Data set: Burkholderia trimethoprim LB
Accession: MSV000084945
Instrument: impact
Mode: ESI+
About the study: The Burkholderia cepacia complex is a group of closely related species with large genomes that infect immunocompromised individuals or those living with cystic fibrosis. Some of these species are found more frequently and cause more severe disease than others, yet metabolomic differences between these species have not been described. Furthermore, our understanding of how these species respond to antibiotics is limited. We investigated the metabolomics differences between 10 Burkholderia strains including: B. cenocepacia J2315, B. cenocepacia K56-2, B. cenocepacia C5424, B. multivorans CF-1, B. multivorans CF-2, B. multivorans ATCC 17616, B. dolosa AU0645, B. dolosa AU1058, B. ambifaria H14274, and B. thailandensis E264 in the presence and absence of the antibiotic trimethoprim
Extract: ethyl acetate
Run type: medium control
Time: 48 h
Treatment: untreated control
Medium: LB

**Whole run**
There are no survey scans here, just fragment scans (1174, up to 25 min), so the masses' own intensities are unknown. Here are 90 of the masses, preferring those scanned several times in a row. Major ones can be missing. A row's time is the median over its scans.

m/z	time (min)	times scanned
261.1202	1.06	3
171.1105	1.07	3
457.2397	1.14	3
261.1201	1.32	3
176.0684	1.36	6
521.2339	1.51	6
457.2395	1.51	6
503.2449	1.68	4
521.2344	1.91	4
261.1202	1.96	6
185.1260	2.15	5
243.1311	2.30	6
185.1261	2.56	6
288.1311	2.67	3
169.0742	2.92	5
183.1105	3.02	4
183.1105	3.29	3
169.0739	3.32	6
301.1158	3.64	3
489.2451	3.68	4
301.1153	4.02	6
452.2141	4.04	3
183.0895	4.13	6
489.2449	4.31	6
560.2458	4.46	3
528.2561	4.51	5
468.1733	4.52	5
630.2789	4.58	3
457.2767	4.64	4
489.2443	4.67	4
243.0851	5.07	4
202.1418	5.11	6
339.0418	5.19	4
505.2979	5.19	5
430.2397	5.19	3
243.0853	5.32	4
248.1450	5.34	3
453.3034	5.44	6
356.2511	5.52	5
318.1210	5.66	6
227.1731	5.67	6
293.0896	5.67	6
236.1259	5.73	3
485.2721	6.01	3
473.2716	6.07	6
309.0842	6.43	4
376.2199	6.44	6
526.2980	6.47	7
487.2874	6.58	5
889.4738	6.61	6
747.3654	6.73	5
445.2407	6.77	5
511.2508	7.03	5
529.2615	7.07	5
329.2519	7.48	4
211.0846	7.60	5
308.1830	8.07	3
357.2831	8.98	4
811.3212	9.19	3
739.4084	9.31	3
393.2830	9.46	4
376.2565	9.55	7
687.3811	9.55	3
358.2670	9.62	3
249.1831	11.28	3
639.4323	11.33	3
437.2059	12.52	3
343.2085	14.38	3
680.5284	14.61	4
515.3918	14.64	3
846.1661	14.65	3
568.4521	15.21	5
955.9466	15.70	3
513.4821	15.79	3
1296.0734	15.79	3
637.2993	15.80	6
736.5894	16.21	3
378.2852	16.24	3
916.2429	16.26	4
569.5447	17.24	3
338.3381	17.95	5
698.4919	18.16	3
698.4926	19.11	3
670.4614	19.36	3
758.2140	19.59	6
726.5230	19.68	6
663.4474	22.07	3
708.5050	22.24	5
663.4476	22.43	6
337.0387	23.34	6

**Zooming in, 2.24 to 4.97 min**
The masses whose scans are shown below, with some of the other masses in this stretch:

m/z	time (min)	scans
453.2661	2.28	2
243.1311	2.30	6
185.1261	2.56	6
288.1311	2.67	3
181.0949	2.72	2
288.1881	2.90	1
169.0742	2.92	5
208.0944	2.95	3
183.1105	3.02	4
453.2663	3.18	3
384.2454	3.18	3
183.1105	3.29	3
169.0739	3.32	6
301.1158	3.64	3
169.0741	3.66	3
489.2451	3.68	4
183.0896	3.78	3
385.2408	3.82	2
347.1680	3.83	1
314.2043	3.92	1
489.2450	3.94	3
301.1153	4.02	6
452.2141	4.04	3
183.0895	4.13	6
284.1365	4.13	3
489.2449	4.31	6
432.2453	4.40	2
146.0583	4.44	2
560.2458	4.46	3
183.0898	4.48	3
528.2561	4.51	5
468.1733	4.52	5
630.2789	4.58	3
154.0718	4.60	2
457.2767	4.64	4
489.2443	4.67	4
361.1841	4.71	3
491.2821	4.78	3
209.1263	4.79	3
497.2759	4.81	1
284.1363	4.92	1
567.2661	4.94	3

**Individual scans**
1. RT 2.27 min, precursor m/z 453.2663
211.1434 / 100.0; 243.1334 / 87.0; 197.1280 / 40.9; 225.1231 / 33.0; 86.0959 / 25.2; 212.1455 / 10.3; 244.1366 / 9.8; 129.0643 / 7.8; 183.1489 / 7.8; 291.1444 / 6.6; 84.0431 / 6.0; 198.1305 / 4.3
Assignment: Tentative composition C22H37N4O6+. (p = 0.68).
Peak formulas, by exact mass:
291.1444 = C14H19N4O3+
243.1334 = C11H19N2O4+
225.1231 = C11H17N2O3+
211.1434 = C11H19N2O2+
197.1280 = C10H17N2O2+
183.1489 = C10H19N2O+
86.0959 = C5H12N+

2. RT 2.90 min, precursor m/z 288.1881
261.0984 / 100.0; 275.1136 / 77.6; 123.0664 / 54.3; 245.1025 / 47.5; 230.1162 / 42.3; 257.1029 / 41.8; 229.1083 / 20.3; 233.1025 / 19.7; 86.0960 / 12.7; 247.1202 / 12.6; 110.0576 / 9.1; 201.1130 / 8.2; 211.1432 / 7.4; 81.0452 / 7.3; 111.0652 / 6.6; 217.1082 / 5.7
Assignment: Tentative composition C13H26N3O4+. Some main peaks are unassigned, so the spectrum may be mixed.

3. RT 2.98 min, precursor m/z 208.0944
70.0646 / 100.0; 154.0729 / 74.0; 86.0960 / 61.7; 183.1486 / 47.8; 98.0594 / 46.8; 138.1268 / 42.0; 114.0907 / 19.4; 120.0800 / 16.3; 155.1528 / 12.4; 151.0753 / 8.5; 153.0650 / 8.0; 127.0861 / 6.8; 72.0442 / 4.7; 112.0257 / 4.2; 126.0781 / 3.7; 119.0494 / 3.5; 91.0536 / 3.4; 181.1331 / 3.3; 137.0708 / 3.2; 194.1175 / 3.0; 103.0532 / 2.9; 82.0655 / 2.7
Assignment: Tentative composition C11H14NO3+. The call may need more than this one scan.

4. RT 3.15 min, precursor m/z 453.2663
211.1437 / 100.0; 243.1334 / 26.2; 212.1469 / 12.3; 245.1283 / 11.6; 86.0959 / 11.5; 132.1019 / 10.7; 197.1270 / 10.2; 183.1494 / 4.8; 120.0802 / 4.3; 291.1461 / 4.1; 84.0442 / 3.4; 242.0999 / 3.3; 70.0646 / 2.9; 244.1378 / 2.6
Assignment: Tentative composition C22H37N4O6+. (p = 0.68).
Peak formulas, by exact mass:
245.1283 = C14H17N2O2+
243.1334 = C11H19N2O4+
211.1437 = C11H19N2O2+
197.1270 = C10H17N2O2+
183.1494 = C10H19N2O+
132.1019 = C6H14NO2+
120.0802 = C8H10N+
86.0959 = C5H12N+

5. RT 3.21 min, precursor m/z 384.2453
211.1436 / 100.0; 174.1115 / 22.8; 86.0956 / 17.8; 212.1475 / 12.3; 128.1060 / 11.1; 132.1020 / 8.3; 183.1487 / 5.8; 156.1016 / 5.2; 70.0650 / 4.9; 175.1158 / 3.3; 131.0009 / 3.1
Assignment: Low-mass fragments fit 132.1020 C6H14NO2+, 86.0956 C5H12N+. Tentative formulas, best first: C19H34N3O5+, score 0.25. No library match.

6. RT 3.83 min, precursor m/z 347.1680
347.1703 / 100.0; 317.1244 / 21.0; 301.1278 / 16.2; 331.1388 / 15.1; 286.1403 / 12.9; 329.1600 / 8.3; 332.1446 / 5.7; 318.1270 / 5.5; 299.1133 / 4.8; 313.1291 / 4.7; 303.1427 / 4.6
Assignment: Likely formula C17H22N4O4 ([M+H]+, ion C17H23N4O4+). (p = 0.87).
Peak formulas, by exact mass:
347.1703 = precursor
331.1388 = C16H19N4O4+ (CH4 lost)
329.1600 = C17H21N4O3+ (H2O lost)
317.1244 = C15H17N4O4+ (C2H6 lost)
313.1291 = C16H17N4O3+
301.1278 = C15H17N4O3+ (C2H6O lost)
299.1133 = C15H15N4O3+
286.1403 = C15H18N4O2+•

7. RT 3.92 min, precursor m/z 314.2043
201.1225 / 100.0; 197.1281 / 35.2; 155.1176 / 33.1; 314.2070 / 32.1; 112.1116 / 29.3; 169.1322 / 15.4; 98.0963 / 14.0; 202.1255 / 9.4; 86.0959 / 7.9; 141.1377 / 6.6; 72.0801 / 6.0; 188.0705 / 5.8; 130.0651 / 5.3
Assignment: Likely formula C15H27N3O4 ([M+H]+, ion C15H28N3O4+). (p = 0.70). Likely class: Carboxylic acids and derivatives.
Peak formulas, by exact mass:
314.2070 = precursor
201.1225 = C9H17N2O3+
197.1281 = C10H17N2O2+
169.1322 = C9H17N2O+
155.1176 = C8H15N2O+
141.1377 = C8H17N2+
130.0651 = C9H8N+
112.1116 = C7H14N+
98.0963 = C6H12N+
86.0959 = C5H12N+
72.0801 = C4H10N+

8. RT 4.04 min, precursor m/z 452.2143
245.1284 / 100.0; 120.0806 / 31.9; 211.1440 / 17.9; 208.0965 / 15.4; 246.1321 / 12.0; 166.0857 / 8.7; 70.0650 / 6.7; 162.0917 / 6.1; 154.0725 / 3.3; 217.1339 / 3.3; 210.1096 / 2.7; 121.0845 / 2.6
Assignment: Tentative composition C25H30N3O5+. (p = 0.69).
Peak formulas, by exact mass:
245.1284 = C14H17N2O2+
211.1440 = C11H19N2O2+
208.0965 = C11H14NO3+
166.0857 = C9H12NO2+
162.0917 = C10H12NO+
120.0806 = C8H10N+
70.0650 = C4H8N+

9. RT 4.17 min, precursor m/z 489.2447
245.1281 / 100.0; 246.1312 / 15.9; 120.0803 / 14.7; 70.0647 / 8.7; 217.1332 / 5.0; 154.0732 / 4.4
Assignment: Composition C28H33N4O4+; not identified further. (p = 1.00). Likely class: Carboxylic acids and derivatives.
Peak formulas, by exact mass:
245.1281 = C14H17N2O2+
217.1332 = C13H17N2O+
120.0803 = C8H10N+
70.0647 = C4H8N+

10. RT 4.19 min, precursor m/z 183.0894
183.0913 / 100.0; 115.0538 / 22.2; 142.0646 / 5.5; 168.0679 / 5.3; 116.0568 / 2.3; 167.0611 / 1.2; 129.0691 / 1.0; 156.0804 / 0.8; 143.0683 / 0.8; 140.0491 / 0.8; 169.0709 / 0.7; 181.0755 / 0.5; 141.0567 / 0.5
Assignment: Harman, Cc1nccc2c1[nH]c1ccccc12; C12H10N2, [M+H]+. No standard was run. (p = 0.93).
Peak formulas, by exact mass:
183.0913 = precursor
168.0679 = C11H8N2+•
142.0646 = C10H8N+ (C2H3N lost)
129.0691 = C10H9+ (C2H2N2 lost)
115.0538 = C9H7+ (C3H4N2 lost)
Chance of each structure for C12H10N2 [M+H]+:
Harman, Cc1nccc2c1[nH]c1ccccc12, p=0.93
none of these, p=0.07

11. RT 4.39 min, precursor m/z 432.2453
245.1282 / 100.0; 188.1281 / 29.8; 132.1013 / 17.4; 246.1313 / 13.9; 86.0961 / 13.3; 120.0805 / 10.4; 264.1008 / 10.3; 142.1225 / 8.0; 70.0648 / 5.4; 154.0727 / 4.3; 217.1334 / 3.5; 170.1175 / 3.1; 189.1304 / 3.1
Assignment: Low-mass fragments fit 142.1225 C8H16NO+, 120.0805 C8H10N+, 86.0961 C5H12N+, 70.0648 C4H8N+. No confident formula. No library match.

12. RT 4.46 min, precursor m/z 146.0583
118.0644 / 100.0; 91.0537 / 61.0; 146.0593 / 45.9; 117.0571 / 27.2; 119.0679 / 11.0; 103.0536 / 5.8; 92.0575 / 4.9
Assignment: Composition C9H8NO+; not identified further. (p = 1.00).
Peak formulas, by exact mass:
146.0593 = precursor
118.0644 = C8H8N+ (CO lost)
117.0571 = C8H7N+•
103.0536 = C8H7+ (HNCO lost)
91.0537 = C7H7+ (C2HNO lost)

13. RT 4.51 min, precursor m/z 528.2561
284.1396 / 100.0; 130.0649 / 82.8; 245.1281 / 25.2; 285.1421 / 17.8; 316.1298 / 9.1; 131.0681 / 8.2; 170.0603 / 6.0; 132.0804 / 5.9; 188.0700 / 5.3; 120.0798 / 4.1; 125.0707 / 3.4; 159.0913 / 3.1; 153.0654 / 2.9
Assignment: Likely formula C30H33N5O4 ([M+H]+, ion C30H34N5O4+). (p = 0.94).
Peak formulas, by exact mass:
316.1298 = C16H18N3O4+
284.1396 = C16H18N3O2+
245.1281 = C14H17N2O2+
188.0700 = C11H10NO2+
170.0603 = C11H8NO+
132.0804 = C9H10N+
130.0649 = C9H8N+
120.0798 = C8H10N+
Chance of each structure for C30H33N5O4 [M+H]+:
O=C1NC(Cc2c[nH]c3ccccc23)C(=O)N2CCCC2C(=O)NC(Cc2ccccc2)C(=O)N2CCCC12 (in silico), p=0.12
O=C1NC(Cc2ccccc2)C(=O)N2CCCC2C(=O)N2CCCC2C(=O)NC1Cc1c[nH]c2ccccc12 (in silico), p=0.04
none of these, p=0.84

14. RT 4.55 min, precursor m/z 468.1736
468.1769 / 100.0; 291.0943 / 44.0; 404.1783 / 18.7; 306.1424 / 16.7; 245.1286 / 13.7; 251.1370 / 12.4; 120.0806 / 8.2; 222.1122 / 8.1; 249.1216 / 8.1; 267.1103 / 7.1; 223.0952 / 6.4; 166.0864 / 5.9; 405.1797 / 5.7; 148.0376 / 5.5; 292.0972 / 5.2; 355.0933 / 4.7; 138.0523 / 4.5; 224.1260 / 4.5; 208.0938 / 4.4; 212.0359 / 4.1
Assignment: Low-mass fragments fit 120.0806 C8H10N+. Tentative formulas, best first: C19H31N3NaO7S+, score 0.13. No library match.

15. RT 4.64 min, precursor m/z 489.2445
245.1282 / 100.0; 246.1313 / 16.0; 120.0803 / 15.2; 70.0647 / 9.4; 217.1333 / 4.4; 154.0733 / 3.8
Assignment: Composition C28H33N4O4+; not identified further. (p = 1.00). Likely class: Carboxylic acids and derivatives.
Peak formulas, by exact mass:
245.1282 = C14H17N2O2+
217.1333 = C13H17N2O+
120.0803 = C8H10N+
70.0647 = C4H8N+

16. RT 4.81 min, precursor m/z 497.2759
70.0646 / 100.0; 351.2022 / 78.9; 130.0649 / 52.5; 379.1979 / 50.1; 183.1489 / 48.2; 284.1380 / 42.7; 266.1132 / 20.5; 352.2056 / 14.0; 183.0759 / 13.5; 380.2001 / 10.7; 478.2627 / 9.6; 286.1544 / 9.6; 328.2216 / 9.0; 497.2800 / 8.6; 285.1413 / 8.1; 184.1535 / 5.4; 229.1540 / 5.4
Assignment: Likely formula C23H37N5O7 ([M+H]+, ion C23H38N5O7+). What was isolated is the M+1 isotope of that ion. (p = 0.84)

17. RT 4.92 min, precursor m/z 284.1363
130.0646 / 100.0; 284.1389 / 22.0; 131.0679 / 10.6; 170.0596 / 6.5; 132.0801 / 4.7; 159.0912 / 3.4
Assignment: cyclo(L-Trp-L-Pro), O=C1NC(Cc2c[nH]c3ccccc23)C(=O)N2CCCC12 or a close isomer (C16H17N3O2, [M+H]+). (p = 0.98).
Peak formulas, by exact mass:
284.1389 = precursor
170.0596 = C11H8NO+
132.0801 = C9H10N+
130.0646 = C9H8N+

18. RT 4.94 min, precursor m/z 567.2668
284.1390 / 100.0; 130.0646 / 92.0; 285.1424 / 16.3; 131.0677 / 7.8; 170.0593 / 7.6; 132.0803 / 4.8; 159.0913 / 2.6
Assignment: Elutes with scan 17, and the two masses fit one molecule, C16H17N3O2, as [M+H]+ there and [2M+H]+ here. So this ion is probably C32H35N6O4+.
Peak formulas, by exact mass:
284.1390 = C16H18N3O2+
170.0593 = C11H8NO+
132.0803 = C9H10N+
130.0646 = C9H8N+

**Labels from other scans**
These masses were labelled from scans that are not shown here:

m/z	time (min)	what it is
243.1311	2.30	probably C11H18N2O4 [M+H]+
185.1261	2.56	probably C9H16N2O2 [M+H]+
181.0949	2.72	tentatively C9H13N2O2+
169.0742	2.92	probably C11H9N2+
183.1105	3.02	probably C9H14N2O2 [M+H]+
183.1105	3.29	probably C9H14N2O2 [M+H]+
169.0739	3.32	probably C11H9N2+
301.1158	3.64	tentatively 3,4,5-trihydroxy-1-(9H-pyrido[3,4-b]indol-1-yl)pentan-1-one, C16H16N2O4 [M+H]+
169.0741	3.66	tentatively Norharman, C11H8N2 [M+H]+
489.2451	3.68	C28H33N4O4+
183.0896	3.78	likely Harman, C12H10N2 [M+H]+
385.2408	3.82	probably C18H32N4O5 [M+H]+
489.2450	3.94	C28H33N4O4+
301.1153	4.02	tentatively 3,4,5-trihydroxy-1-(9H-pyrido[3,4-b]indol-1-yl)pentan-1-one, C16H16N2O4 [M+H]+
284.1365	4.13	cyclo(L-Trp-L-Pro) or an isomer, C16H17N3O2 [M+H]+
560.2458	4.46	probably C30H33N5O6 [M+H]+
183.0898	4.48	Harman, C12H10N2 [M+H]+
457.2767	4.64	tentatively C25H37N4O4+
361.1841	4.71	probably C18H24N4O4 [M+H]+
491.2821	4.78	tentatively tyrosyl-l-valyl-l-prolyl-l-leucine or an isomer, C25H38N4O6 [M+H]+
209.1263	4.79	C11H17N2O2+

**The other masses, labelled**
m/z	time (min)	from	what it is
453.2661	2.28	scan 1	tentatively C22H37N4O6+
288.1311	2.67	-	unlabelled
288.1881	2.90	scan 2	tentatively C13H26N3O4+ (the spectrum may be mixed)
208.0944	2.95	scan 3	tentatively C11H14NO3+
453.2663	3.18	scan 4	tentatively C22H37N4O6+
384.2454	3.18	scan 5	unlabelled
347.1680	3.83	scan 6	probably C17H22N4O4 [M+H]+
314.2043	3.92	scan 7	probably C15H27N3O4 [M+H]+
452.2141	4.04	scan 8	tentatively C25H30N3O5+
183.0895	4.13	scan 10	Harman, C12H10N2 [M+H]+
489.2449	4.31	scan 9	C28H33N4O4+
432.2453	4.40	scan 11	unlabelled
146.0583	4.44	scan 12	C9H8NO+
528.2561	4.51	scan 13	probably C30H33N5O4 [M+H]+
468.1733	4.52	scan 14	unlabelled
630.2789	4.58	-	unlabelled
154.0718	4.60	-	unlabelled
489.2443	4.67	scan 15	C28H33N4O4+
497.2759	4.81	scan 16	perhaps an isotope peak of C23H38N5O7+
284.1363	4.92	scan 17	cyclo(L-Trp-L-Pro) or an isomer, C16H17N3O2 [M+H]+
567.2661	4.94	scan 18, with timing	probably [2M+H]+ of the molecule that gives 284.1363 (cyclo(L-Trp-L-Pro) or an isomer)

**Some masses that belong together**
- At 4.92 min, 2 masses probably come from one molecule, cyclo(L-Trp-L-Pro) or an isomer (C16H17N3O2): 284.1363 [M+H]+ and 567.2661 [2M+H]+.